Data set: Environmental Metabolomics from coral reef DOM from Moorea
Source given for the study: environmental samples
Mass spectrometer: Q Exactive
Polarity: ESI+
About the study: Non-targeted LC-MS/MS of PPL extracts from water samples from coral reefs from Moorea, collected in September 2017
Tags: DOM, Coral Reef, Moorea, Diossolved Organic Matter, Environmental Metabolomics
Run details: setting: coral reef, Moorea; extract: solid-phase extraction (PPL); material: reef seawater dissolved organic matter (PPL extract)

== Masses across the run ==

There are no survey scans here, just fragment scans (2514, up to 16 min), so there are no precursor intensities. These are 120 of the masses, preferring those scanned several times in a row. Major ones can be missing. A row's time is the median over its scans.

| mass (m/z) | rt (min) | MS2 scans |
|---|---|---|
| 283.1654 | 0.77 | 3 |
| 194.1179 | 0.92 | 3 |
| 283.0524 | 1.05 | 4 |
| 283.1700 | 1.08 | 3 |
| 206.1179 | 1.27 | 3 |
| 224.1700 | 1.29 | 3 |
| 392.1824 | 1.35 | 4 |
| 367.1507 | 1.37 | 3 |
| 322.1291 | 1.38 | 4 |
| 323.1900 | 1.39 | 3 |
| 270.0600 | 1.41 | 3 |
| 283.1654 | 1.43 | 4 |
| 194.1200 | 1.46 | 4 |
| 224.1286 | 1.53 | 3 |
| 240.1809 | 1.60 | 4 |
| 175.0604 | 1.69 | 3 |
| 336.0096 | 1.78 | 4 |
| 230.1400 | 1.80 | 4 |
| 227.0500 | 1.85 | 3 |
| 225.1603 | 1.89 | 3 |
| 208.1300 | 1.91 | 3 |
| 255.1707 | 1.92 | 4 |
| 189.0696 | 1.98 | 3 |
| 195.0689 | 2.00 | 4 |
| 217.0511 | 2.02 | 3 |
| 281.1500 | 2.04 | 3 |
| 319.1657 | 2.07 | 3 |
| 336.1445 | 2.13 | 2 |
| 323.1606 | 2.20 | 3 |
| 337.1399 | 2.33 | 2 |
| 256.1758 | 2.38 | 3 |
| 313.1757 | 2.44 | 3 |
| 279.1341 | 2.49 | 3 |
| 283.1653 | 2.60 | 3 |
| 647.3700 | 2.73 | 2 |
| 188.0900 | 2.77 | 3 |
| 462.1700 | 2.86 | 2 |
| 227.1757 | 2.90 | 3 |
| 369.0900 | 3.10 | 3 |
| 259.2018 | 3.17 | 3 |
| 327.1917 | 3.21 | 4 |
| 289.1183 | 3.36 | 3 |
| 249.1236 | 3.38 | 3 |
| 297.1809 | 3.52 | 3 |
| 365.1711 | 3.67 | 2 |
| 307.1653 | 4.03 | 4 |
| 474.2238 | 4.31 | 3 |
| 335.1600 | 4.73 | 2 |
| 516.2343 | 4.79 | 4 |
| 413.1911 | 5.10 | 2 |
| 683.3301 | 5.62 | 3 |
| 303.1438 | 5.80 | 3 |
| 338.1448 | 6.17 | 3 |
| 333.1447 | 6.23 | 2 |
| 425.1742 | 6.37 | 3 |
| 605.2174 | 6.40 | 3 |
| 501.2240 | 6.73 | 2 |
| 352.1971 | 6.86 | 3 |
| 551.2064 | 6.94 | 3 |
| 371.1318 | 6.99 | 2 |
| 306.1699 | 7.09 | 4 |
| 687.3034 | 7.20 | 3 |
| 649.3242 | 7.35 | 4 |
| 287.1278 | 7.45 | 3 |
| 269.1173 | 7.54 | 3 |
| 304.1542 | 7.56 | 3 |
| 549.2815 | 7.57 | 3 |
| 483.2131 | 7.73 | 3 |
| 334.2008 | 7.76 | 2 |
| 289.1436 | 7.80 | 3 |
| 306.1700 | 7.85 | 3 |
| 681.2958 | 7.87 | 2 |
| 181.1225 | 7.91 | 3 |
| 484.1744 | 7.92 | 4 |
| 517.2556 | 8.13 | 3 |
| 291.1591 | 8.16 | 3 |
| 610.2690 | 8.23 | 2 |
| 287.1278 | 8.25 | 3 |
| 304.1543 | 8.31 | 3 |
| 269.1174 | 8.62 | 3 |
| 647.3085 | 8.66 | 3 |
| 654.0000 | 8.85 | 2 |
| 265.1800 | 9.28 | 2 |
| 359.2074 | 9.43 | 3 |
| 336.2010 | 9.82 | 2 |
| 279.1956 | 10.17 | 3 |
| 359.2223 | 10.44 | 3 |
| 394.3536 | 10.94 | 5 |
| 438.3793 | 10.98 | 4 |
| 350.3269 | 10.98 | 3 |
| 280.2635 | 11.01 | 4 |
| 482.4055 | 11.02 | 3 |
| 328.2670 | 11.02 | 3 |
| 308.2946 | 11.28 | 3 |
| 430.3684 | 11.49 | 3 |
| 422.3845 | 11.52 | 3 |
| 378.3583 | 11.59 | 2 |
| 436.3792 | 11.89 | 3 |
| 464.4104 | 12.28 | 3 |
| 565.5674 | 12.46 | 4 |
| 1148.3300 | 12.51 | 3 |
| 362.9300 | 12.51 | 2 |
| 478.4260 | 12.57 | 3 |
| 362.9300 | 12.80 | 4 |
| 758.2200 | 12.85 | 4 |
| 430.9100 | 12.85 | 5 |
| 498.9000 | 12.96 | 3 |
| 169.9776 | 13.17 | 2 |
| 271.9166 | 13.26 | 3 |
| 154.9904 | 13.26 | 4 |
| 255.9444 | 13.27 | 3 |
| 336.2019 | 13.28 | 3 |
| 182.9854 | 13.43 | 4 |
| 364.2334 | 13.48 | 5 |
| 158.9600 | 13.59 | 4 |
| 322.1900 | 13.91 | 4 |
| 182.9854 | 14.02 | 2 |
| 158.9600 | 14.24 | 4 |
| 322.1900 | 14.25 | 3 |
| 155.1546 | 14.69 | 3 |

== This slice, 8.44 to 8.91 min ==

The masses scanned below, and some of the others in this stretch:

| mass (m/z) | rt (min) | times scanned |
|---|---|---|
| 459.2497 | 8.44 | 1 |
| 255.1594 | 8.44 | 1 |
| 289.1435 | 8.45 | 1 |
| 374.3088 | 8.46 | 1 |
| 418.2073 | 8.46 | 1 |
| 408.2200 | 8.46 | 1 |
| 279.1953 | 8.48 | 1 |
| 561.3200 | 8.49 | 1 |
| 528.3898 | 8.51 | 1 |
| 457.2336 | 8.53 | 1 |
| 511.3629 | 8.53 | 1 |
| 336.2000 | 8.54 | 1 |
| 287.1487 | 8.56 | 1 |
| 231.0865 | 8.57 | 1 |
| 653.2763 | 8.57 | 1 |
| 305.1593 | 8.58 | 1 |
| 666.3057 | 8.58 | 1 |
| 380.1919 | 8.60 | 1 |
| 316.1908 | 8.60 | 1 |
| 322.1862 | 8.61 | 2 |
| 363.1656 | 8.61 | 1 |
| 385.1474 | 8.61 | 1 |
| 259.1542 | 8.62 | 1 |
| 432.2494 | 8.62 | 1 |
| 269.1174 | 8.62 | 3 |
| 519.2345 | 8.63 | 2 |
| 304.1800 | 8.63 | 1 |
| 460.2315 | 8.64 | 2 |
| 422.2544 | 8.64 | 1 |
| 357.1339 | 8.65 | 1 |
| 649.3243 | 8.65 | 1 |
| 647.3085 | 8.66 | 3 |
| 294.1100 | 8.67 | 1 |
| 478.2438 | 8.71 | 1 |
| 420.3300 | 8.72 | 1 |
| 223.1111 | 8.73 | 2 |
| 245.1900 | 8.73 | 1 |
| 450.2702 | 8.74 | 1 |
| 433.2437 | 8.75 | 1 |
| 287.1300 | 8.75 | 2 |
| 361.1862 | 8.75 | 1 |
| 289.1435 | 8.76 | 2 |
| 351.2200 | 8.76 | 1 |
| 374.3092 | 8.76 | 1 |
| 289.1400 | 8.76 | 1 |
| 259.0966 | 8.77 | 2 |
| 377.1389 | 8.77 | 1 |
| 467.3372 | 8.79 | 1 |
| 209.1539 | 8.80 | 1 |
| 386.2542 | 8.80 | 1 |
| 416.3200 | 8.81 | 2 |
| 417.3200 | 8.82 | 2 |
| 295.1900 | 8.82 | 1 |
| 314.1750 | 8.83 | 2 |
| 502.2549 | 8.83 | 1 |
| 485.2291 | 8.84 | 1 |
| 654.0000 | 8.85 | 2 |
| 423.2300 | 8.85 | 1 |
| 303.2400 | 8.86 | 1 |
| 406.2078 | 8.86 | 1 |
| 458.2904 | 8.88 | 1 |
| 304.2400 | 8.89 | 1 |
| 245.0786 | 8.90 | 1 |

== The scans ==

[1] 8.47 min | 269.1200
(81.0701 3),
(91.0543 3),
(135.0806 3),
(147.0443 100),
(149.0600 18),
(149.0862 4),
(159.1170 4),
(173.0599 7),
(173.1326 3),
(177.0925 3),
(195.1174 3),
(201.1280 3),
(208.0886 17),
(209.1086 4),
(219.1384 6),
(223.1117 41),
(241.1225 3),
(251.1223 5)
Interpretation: Likely calcium adduct ion: CaC10H26O3Cl+.

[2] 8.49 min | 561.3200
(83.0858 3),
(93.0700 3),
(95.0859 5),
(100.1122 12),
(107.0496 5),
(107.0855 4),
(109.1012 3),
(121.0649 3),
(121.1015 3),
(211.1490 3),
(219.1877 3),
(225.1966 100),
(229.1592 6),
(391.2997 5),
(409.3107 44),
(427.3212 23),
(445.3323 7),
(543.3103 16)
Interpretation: Precursor loses H2O to 543.3103. Low-mass fragments fit 100.1122 C6H14N+, 95.0859 C7H11+.

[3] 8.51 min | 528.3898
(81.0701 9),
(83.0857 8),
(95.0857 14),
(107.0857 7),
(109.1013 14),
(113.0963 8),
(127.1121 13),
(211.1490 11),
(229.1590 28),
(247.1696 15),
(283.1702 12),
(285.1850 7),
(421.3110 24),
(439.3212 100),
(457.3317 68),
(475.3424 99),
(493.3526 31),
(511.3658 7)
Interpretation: Ion formula C29H54NO7+; adduct and structure open. Likely class: Steroids and steroid derivatives.
Peak formulas, by exact mass:
- 81.0701 C6H9+
- 83.0857 C6H11+
- 95.0857 C7H11+
- 107.0857 C8H11+
- 109.1013 C8H13+
- 113.0963 C7H13O+
- 127.1121 C8H15O+
- 211.1490 C16H19+
- 229.1590 C16H21O+
- 247.1696 C16H23O2+
- 283.1702 C19H23O2+
- 285.1850 C19H25O2+
- 439.3212 C29H43O3+
- 457.3317 C29H45O4+
- 475.3424 C29H47O5+
- 493.3526 C29H49O6+
- 511.3658 C29H51O7+

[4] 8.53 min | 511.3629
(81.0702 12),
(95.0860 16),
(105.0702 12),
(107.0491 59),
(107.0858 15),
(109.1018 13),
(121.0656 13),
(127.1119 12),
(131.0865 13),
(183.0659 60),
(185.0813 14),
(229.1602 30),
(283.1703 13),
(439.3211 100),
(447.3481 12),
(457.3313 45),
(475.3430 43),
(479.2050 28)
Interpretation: Best ion formula, uncertain: C29H51O7+.
Peak formulas, by exact mass:
- 81.0702 C6H9+
- 95.0860 C7H11+
- 105.0702 C8H9+
- 107.0491 C7H7O+
- 107.0858 C8H11+
- 109.1018 C8H13+
- 121.0656 C8H9O+
- 127.1119 C8H15O+
- 131.0865 C10H11+
- 183.0659 C9H11O4+
- 185.0813 C9H13O4+
- 439.3211 C29H43O3+
- 447.3481 C28H47O4+
- 457.3313 C29H45O4+
- 475.3430 C29H47O5+

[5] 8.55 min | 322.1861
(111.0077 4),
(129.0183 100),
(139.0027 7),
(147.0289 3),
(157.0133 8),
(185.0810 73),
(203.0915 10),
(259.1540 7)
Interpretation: [M+NH4]+ of C14H24O7; a weak lead is 1,3-Dibutyl citrate, CCCCOC(=O)CC(O)(CC(=O)OCCCC)C(=O)O or something close to it. Likely class: Carboxylic acids and derivatives.
Candidates for C14H24O7 [M+NH4]+, with the chance of each:
- 1,3-Dibutyl citrate, CCCCOC(=O)CC(O)(CC(=O)OCCCC)C(=O)O 0.28
- 5-butoxy-3-butoxycarbonyl-3-hydroxy-5-oxopentanoic acid, CCCCOC(=O)CC(O)(CC(=O)O)C(=O)OCCCC 0.09
- something else 0.63
Peak formulas, by exact mass:
- 111.0077 C5H3O3+
- 129.0183 C5H5O4+
- 157.0133 C6H5O5+
- 203.0915 C9H15O5+
- 259.1540 C13H23O5+

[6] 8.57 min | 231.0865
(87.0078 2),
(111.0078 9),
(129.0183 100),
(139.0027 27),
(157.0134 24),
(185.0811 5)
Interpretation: Ion formula C10H15O6+; adduct and structure open. Likely class: Carboxylic acids and derivatives.
Peak formulas, by exact mass:
- 111.0078 C5H3O3+
- 129.0183 C5H5O4+
- 157.0134 C6H5O5+
- 185.0811 C9H13O4+

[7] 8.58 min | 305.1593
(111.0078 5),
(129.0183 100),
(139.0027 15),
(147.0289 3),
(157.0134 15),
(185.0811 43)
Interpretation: Comes out with scan 5, and together they fit one molecule, C14H24O7, as [M+NH4]+ there and [M+H]+ here. Without that clue: [M+H]+ of C14H24O7; a weak lead is 5-butoxy-3-butoxycarbonyl-3-hydroxy-5-oxopentanoic acid, CCCCOC(=O)CC(O)(CC(=O)O)C(=O)OCCCC or something close to it. Likely class: Carboxylic acids and derivatives.
Candidates for C14H24O7 [M+H]+, with the chance of each:
- 5-butoxy-3-butoxycarbonyl-3-hydroxy-5-oxopentanoic acid, CCCCOC(=O)CC(O)(CC(=O)O)C(=O)OCCCC 0.19
- 1,3-Dibutyl citrate, CCCCOC(=O)CC(O)(CC(=O)OCCCC)C(=O)O 0.19
- CCCCOC(=O)CC(O)(CC(=O)OCC)C(=O)OCC 0.03
- something else 0.59
Peak formulas, by exact mass:
- 111.0078 C5H3O3+
- 129.0183 C5H5O4+
- 157.0134 C6H5O5+
- 185.0811 C9H13O4+

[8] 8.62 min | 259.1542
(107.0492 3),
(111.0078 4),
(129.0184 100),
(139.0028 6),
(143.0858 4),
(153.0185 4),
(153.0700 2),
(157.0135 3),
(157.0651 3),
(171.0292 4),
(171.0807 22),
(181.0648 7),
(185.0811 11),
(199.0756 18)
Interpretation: Likely formula C13H22O5 ([M+H]+, ion C13H23O5+). Likely class: Keto acids and derivatives. A better scan would help confirm this.
Candidates for C13H22O5 [M+H]+, with the chance of each:
- bis(2-methylpropyl) 3-oxopentanedioate, CC(C)COC(=O)CC(=O)CC(=O)OCC(C)C 0.11
- dibutyl 3-oxopentanedioate, CCCCOC(=O)CC(=O)CC(=O)OCCCC 0.06
- dibutyl 2-acetylpropanedioate, CCCCOC(=O)C(C(C)=O)C(=O)OCCCC 0.05
- bis(2-methylpropyl) 2-acetylpropanedioate, CC(=O)C(C(=O)OCC(C)C)C(=O)OCC(C)C 0.04
- something else 0.74
Peak formulas, by exact mass:
- 129.0184 C5H5O4+
- 171.0807 C12H11O+
- 185.0811 C9H13O4+

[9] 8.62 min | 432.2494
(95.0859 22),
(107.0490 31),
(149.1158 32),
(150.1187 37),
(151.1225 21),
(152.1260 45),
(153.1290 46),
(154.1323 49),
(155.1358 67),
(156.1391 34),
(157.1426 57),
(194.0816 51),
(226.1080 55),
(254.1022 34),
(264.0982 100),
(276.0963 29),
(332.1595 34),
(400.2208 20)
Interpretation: Low-mass fragments fit 156.1391 C9H18NO+, 151.1225 C9H15N2+, 107.0490 C7H7O+, 95.0859 C7H11+.

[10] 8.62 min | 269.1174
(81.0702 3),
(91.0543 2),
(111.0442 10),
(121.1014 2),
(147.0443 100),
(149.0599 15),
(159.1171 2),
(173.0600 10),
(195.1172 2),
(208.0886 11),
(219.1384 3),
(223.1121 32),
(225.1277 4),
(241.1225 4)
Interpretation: Ion formula C17H17O3+; adduct and structure open.
Peak formulas, by exact mass:
- 111.0442 C6H7O2+
- 147.0443 C9H7O2+
- 149.0599 C9H9O2+
- 173.0600 C11H9O2+
- 208.0886 C15H12O+•
- 223.1121 C16H15O+
- 225.1277 C16H17O+

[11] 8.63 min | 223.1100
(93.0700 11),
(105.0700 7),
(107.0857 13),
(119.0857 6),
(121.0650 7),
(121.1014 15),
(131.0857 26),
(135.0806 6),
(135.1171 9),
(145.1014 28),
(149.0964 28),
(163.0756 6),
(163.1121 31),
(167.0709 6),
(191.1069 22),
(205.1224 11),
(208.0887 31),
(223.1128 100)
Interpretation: Best ion formula, uncertain: C16H15O+.

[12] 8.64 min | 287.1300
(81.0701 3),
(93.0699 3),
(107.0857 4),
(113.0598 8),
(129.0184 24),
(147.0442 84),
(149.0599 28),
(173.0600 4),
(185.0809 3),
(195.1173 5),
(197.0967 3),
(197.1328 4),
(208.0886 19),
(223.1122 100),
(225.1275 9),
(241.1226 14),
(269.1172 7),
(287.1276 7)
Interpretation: Likely formula C17H18O4 ([M+H]+, ion C17H19O4+).
Peak formulas, by exact mass:
- 113.0598 C6H9O2+
- 129.0184 C5H5O4+
- 147.0442 C9H7O2+
- 149.0599 C9H9O2+
- 173.0600 C11H9O2+
- 195.1173 C15H15+
- 208.0886 C15H12O+•
- 223.1122 C16H15O+
- 225.1275 C16H17O+
- 241.1226 C16H17O2+
- 269.1172 C17H17O3+
- 287.1276 C17H19O4+ (precursor)

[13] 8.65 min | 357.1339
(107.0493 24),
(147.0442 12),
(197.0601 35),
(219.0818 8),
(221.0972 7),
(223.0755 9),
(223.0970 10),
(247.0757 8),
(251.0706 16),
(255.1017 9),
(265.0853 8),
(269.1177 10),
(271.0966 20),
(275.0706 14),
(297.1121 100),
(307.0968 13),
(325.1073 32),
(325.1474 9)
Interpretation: Best ion formula, uncertain: C20H21O6+.
Peak formulas, by exact mass:
- 107.0493 C7H7O+
- 147.0442 C9H7O2+
- 197.0601 C13H9O2+
- 221.0972 C16H13O+
- 223.0755 C15H11O2+
- 223.0970 C12H15O4+
- 247.0757 C17H11O2+
- 251.0706 C16H11O3+
- 255.1017 C16H15O3+
- 265.0853 C17H13O3+
- 269.1177 C17H17O3+
- 271.0966 C16H15O4+
- 275.0706 C18H11O3+
- 297.1121 C18H17O4+
- 307.0968 C19H15O4+
- 325.1073 C19H17O5+

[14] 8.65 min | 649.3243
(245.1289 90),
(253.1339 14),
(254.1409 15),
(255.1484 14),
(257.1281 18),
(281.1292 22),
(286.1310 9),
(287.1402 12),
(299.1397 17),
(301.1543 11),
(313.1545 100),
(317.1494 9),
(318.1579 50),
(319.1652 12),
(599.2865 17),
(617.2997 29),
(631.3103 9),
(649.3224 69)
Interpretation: Likely formula C35H44N4O8 ([M+H]+, ion C35H45N4O8+). Likely class: Tetrapyrroles and derivatives.
Peak formulas, by exact mass:
- 245.1289 C14H17N2O2+
- 253.1339 C16H17N2O+
- 254.1409 C16H18N2O+•
- 255.1484 C16H19N2O+
- 257.1281 C15H17N2O2+
- 281.1292 C17H17N2O2+
- 287.1402 C16H19N2O3+
- 299.1397 C17H19N2O3+
- 301.1543 C17H21N2O3+
- 313.1545 C18H21N2O3+
- 317.1494 C17H21N2O4+
- 318.1579 C17H22N2O4+•
- 319.1652 C17H23N2O4+
- 599.2865 C34H39N4O6+
- 617.2997 C34H41N4O7+
- 649.3224 C35H45N4O8+ (precursor)

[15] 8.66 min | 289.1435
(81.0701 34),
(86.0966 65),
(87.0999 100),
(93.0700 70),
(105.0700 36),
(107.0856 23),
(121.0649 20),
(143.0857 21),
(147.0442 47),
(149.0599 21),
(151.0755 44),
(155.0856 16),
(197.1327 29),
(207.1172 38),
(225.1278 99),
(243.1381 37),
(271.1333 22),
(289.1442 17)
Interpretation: Precursor loses H2O to 271.1333, CH2O2 to 243.1381, CH2O2 + H2O to 225.1278, C6H10O4 to 143.0857. Low-mass fragments fit 155.0856 C12H11+, 143.0857 C11H11+, 121.0649 C8H9O+, 107.0856 C8H11+, 105.0700 C8H9+, 93.0700 C7H9+, 86.0966 C5H12N+, 81.0701 C6H9+. Possible markers: 86.0966 (leucine or isoleucine immonium).

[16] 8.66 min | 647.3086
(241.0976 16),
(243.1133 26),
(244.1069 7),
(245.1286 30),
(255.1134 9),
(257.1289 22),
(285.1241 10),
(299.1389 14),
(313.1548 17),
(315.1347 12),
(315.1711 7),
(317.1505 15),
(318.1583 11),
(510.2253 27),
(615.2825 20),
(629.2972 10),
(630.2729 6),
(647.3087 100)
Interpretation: Likely formula C35H42N4O8 ([M+H]+, ion C35H43N4O8+). Likely class: Tetrapyrroles and derivatives.
Peak formulas, by exact mass:
- 241.0976 C14H13N2O2+
- 243.1133 C14H15N2O2+
- 245.1286 C14H17N2O2+
- 255.1134 C15H15N2O2+
- 257.1289 C15H17N2O2+
- 285.1241 C16H17N2O3+
- 299.1389 C17H19N2O3+
- 313.1548 C18H21N2O3+
- 315.1347 C17H19N2O4+
- 315.1711 C18H23N2O3+
- 317.1505 C17H21N2O4+
- 318.1583 C17H22N2O4+•
- 510.2253 C27H32N3O7+
- 615.2825 C34H39N4O7+
- 629.2972 C35H41N4O7+
- 647.3087 C35H43N4O8+ (precursor)

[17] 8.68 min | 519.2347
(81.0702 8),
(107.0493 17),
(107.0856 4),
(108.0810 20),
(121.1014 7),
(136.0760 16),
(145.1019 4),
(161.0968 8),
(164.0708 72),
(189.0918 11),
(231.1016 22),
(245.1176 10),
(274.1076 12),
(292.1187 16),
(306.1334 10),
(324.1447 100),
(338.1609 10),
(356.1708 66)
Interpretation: Low-mass fragments fit 136.0760 C8H10NO+, 121.1014 C9H13+, 108.0810 C7H10N+, 107.0493 C7H7O+, 81.0702 C6H9+. Possible markers: 136.0760 (tyrosine immonium). Formula candidates: C26H35N2O9+, score 0.37.

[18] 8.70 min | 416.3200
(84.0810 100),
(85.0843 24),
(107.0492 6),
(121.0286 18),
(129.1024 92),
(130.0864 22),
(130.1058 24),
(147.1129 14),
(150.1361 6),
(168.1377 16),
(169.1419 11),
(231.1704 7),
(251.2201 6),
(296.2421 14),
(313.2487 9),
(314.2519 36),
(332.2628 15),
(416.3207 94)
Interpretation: Best ion formula, uncertain: C23H46NO3S+.
Peak formulas, by exact mass:
- 84.0810 C5H10N+
- 107.0492 C7H7O+
- 121.0286 C7H5O2+
- 130.0864 C6H12NO2+
- 168.1377 C10H18NO+
- 296.2421 C18H34NS+
- 314.2519 C18H36NOS+
- 332.2628 C18H38NO2S+
- 416.3207 C23H46NO3S+ (precursor)

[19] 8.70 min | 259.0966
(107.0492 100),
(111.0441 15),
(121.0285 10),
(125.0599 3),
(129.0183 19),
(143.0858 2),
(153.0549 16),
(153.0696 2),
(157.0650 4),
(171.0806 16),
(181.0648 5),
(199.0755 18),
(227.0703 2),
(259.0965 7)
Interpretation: Ion formula C15H15O4+; adduct and structure open.
Peak formulas, by exact mass:
- 107.0492 C7H7O+
- 111.0441 C6H7O2+
- 121.0285 C7H5O2+
- 129.0183 C5H5O4+
- 153.0549 C8H9O3+
- 171.0806 C12H11O+
- 181.0648 C13H9O+
- 199.0755 C13H11O2+
- 259.0965 C15H15O4+ (precursor)

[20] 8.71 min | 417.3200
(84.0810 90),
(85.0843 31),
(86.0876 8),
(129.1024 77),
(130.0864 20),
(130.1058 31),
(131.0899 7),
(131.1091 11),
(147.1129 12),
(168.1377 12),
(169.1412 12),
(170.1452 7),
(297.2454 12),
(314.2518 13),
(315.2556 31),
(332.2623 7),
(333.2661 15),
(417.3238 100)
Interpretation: Low-mass fragments fit 147.1129 C6H15N2O2+, 130.0864 C6H12NO2+, 129.1024 C6H13N2O+, 84.0810 C5H10N+. Possible markers: 84.0810 (lysine or pipecolate immonium).

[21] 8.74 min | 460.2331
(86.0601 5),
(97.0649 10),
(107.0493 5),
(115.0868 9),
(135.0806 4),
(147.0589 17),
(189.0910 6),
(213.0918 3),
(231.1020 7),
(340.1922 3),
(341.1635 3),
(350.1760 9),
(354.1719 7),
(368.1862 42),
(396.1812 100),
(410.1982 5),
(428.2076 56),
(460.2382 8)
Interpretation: Likely formula C25H33NO7 ([M+H]+, ion C25H34NO7+).
Peak formulas, by exact mass:
- 86.0601 C4H8NO+
- 97.0649 C6H9O+
- 107.0493 C7H7O+
- 189.0910 C12H13O2+
- 231.1020 C14H15O3+
- 350.1760 C22H24NO3+
- 354.1719 C21H24NO4+
- 368.1862 C22H26NO4+
- 396.1812 C23H26NO5+
- 410.1982 C24H28NO5+
- 428.2076 C24H30NO6+
- 460.2382 C25H34NO7+ (precursor)

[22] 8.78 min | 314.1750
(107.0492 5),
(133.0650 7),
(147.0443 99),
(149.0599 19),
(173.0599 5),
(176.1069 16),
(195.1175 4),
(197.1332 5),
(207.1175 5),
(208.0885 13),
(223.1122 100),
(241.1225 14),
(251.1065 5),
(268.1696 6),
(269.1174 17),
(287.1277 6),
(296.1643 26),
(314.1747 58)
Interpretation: Ion formula C19H24NO3+; adduct and structure open.
Peak formulas, by exact mass:
- 107.0492 C7H7O+
- 133.0650 C9H9O+
- 147.0443 C9H7O2+
- 149.0599 C9H9O2+
- 173.0599 C11H9O2+
- 176.1069 C11H14NO+
- 195.1175 C15H15+
- 197.1332 C15H17+
- 207.1175 C16H15+
- 208.0885 C15H12O+•
- 223.1122 C16H15O+
- 241.1225 C16H17O2+
- 251.1065 C17H15O2+
- 268.1696 C18H22NO+
- 269.1174 C17H17O3+
- 296.1643 C19H22NO2+
- 314.1747 C19H24NO3+ (precursor)

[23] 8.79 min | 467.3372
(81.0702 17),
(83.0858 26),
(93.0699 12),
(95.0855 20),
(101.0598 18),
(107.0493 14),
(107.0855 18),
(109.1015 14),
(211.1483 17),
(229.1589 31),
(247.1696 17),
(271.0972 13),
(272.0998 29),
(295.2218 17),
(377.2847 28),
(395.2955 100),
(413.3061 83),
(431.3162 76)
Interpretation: Likely formula C27H46O6 ([M+H]+, ion C27H47O6+). Likely class: Steroids and steroid derivatives.
Peak formulas, by exact mass:
- 81.0702 C6H9+
- 83.0858 C6H11+
- 93.0699 C7H9+
- 95.0855 C7H11+
- 101.0598 C5H9O2+
- 107.0493 C7H7O+
- 107.0855 C8H11+
- 109.1015 C8H13+
- 211.1483 C16H19+
- 229.1589 C16H21O+
- 247.1696 C16H23O2+
- 377.2847 C27H37O+
- 395.2955 C27H39O2+
- 413.3061 C27H41O3+
- 431.3162 C27H43O4+

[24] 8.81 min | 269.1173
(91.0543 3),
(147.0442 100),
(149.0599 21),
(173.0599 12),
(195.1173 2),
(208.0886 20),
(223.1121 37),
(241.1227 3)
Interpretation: Ion formula C17H17O3+; adduct and structure open.
Peak formulas, by exact mass:
- 147.0442 C9H7O2+
- 149.0599 C9H9O2+
- 173.0599 C11H9O2+
- 208.0886 C15H12O+•
- 223.1121 C16H15O+

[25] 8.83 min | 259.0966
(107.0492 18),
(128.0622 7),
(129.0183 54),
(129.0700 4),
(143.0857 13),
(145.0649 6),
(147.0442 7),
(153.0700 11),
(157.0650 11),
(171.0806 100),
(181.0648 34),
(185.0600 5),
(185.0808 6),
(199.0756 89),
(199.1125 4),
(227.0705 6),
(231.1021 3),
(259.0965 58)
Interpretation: Ion formula C15H15O4+; adduct and structure open.
Peak formulas, by exact mass:
- 107.0492 C7H7O+
- 129.0183 C5H5O4+
- 143.0857 C11H11+
- 145.0649 C10H9O+
- 147.0442 C9H7O2+
- 153.0700 C12H9+
- 157.0650 C11H9O+
- 171.0806 C12H11O+
- 181.0648 C13H9O+
- 185.0600 C12H9O2+
- 199.0756 C13H11O2+
- 227.0705 C14H11O3+
- 259.0965 C15H15O4+ (precursor)

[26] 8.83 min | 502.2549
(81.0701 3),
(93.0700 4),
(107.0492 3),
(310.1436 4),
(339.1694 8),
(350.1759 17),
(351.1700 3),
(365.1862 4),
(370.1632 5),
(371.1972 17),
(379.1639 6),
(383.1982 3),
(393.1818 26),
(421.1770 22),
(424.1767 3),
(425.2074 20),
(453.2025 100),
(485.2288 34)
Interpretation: Ion formula C26H36N3O7+; adduct and structure open.
Peak formulas, by exact mass:
- 93.0700 C7H9+
- 310.1436 C19H20NO3+
- 339.1694 C20H23N2O3+
- 350.1759 C22H24NO3+
- 371.1972 C21H27N2O4+
- 393.1818 C23H25N2O4+
- 421.1770 C24H25N2O5+
- 425.2074 C24H29N2O5+
- 453.2025 C25H29N2O6+
- 485.2288 C26H33N2O7+

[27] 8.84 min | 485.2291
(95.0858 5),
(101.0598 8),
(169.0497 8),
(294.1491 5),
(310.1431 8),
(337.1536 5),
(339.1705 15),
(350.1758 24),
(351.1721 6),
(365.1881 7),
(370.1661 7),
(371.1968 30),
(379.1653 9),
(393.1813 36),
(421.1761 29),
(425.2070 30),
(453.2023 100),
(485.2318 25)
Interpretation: Ion formula C26H33N2O7+; adduct and structure open.
Peak formulas, by exact mass:
- 95.0858 C7H11+
- 101.0598 C5H9O2+
- 169.0497 C8H9O4+
- 294.1491 C19H20NO2+
- 310.1431 C19H20NO3+
- 339.1705 C20H23N2O3+
- 350.1758 C22H24NO3+
- 351.1721 C21H23N2O3+
- 370.1661 C21H24NO5+
- 371.1968 C21H27N2O4+
- 379.1653 C22H23N2O4+
- 393.1813 C23H25N2O4+
- 421.1761 C24H25N2O5+
- 425.2070 C24H29N2O5+
- 453.2023 C25H29N2O6+
- 485.2318 C26H33N2O7+ (precursor)

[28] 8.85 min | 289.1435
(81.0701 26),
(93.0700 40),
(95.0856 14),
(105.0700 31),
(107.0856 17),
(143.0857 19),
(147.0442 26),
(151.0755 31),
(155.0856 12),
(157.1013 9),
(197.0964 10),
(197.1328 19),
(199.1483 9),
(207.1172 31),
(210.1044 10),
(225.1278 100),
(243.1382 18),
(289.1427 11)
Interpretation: Ion formula C17H21O4+; adduct and structure open.
Peak formulas, by exact mass:
- 81.0701 C6H9+
- 93.0700 C7H9+
- 95.0856 C7H11+
- 105.0700 C8H9+
- 107.0856 C8H11+
- 143.0857 C11H11+
- 147.0442 C9H7O2+
- 151.0755 C9H11O2+
- 155.0856 C12H11+
- 157.1013 C12H13+
- 197.0964 C14H13O+
- 197.1328 C15H17+
- 199.1483 C15H19+
- 207.1172 C16H15+
- 225.1278 C16H17O+
- 243.1382 C16H19O2+
- 289.1427 C17H21O4+ (precursor)

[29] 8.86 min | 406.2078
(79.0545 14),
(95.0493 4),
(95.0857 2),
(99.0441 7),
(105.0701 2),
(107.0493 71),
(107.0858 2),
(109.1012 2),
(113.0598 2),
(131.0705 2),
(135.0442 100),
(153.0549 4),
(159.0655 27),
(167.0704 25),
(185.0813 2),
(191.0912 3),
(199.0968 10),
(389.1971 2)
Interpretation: Likely formula C18H28O9 ([M+NH4]+, ion C18H32NO9+).
Peak formulas, by exact mass:
- 79.0545 C6H7+
- 95.0493 C6H7O+
- 99.0441 C5H7O2+
- 107.0493 C7H7O+
- 135.0442 C8H7O2+
- 159.0655 C7H11O4+
- 167.0704 C9H11O3+
- 199.0968 C10H15O4+

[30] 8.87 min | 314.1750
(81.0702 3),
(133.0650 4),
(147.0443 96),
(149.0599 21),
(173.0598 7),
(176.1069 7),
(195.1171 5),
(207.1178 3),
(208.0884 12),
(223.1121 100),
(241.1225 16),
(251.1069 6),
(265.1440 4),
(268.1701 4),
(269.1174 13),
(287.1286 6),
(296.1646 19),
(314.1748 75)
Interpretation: Ion formula C19H24NO3+; adduct and structure open.
Peak formulas, by exact mass:
- 133.0650 C9H9O+
- 147.0443 C9H7O2+
- 149.0599 C9H9O2+
- 173.0598 C11H9O2+
- 176.1069 C11H14NO+
- 195.1171 C15H15+
- 208.0884 C15H12O+•
- 223.1121 C16H15O+
- 241.1225 C16H17O2+
- 251.1069 C17H15O2+
- 268.1701 C18H22NO+
- 269.1174 C17H17O3+
- 296.1646 C19H22NO2+
- 314.1748 C19H24NO3+ (precursor)

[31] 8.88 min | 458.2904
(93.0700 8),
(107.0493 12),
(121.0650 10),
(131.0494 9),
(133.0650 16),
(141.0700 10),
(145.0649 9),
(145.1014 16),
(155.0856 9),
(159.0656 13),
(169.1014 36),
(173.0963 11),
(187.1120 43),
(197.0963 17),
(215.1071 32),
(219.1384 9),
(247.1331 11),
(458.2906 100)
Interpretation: Ion formula C27H40NO5+; adduct and structure open.
Candidates for C27H39NO5 [M+H]+, with the chance of each:
- CC1=CC2CC(C)CCC2C(C)(C(=O)C2=C(O)C(CO)N(C)C2=O)C1C=CC=CCC(C)O 0.19
- something else 0.81
Peak formulas, by exact mass:
- 93.0700 C7H9+
- 107.0493 C7H7O+
- 121.0650 C8H9O+
- 131.0494 C9H7O+
- 133.0650 C9H9O+
- 141.0700 C11H9+
- 145.0649 C10H9O+
- 145.1014 C11H13+
- 155.0856 C12H11+
- 159.0656 C7H11O4+
- 169.1014 C13H13+
- 173.0963 C12H13O+
- 187.1120 C13H15O+
- 197.0963 C14H13O+
- 215.1071 C14H15O2+
- 219.1384 C14H19O2+
- 247.1331 C15H19O3+
- 458.2906 C27H40NO5+ (precursor)

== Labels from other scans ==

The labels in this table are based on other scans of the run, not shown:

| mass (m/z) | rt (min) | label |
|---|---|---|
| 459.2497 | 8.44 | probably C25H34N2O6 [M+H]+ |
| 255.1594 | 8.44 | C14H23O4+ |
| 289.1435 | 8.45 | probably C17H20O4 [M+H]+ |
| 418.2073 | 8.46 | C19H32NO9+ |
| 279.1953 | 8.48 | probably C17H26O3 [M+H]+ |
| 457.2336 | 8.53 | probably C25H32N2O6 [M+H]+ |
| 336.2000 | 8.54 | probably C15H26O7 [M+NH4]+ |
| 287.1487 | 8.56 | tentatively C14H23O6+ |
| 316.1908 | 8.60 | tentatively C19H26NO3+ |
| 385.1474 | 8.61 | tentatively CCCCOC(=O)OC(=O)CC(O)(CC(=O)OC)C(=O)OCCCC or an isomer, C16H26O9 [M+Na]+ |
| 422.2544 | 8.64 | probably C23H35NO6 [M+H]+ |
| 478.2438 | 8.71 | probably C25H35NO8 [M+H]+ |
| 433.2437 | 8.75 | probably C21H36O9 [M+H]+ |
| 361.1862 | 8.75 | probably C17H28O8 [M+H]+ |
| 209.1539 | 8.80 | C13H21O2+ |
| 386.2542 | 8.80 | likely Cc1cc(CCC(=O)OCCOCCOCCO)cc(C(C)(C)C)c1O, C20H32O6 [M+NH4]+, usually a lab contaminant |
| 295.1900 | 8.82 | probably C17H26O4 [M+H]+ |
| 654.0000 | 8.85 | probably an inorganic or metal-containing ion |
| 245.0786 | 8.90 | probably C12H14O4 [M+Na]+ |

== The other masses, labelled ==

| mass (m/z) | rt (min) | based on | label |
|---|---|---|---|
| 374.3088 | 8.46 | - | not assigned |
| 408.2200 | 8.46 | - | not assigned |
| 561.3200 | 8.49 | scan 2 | not assigned |
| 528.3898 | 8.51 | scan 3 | C29H54NO7+ |
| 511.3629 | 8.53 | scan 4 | tentatively C29H51O7+ |
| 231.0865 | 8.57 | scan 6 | C10H15O6+ |
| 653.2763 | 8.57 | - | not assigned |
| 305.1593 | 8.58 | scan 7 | tentatively 5-butoxy-3-butoxycarbonyl-3-hydroxy-5-oxopentanoic acid or an isomer, C14H24O7 [M+H]+ |
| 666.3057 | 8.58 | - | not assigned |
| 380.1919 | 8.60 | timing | probably [M+NH4]+ of the molecule that gives 385.1474 (tentatively CCCCOC(=O)OC(=O)CC(O)(CC(=O)OC)C(=O)OCCCC or an isomer) |
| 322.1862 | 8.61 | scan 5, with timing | tentatively 1,3-Dibutyl citrate or an isomer, C14H24O7 [M+NH4]+, usually a lab contaminant, though it may just be [M+NH4]+ of the molecule that gives 305.1593 (C14H24O7) |
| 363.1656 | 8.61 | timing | probably [M+H]+ of the molecule that gives 385.1474 (tentatively CCCCOC(=O)OC(=O)CC(O)(CC(=O)OC)C(=O)OCCCC or an isomer) |
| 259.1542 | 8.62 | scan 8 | probably C13H22O5 [M+H]+ |
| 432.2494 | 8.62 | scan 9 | not assigned |
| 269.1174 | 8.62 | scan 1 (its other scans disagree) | probably a calcium adduct ion |
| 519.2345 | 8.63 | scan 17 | not assigned |
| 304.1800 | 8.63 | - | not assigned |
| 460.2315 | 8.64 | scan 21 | probably C25H33NO7 [M+H]+ |
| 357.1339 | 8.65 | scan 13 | tentatively C20H21O6+ |
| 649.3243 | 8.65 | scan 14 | probably C35H44N4O8 [M+H]+ |
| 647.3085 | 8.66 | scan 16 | probably C35H42N4O8 [M+H]+ |
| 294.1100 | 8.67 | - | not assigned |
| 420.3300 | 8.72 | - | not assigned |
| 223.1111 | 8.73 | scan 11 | tentatively C16H15O+ |
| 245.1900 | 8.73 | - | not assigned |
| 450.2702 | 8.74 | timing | probably [M+NH4]+ of the molecule that gives 433.2437 (C21H36O9) |
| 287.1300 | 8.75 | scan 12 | probably C17H18O4 [M+H]+ |
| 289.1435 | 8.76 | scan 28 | C17H21O4+ |
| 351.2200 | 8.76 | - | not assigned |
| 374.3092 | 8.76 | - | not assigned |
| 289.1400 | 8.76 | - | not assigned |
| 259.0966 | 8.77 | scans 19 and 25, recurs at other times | C15H15O4+ (perhaps background, or a peak's tail) |
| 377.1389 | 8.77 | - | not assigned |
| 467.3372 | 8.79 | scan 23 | probably C27H46O6 [M+H]+ |
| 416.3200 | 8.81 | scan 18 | tentatively C23H46NO3S+ |
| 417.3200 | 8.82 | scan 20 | not assigned |
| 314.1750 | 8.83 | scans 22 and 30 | C19H24NO3+ |
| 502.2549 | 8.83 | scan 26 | C26H36N3O7+ |
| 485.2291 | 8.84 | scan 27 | C26H33N2O7+ |
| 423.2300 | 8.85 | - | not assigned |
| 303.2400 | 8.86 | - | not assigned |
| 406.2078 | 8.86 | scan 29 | probably C18H28O9 [M+NH4]+ |
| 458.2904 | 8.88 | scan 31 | C27H40NO5+ |
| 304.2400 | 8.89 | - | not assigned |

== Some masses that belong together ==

- At 8.61 min, 3 masses probably come from one molecule, tentatively CCCCOC(=O)OC(=O)CC(O)(CC(=O)OC)C(=O)OCCCC or an isomer (C16H26O9): 385.1474 [M+Na]+, 363.1656 [M+H]+ and 380.1919 [M+NH4]+.
- At 8.75 min, 2 masses probably come from one molecule, C21H36O9: 433.2437 [M+H]+ and 450.2702 [M+NH4]+.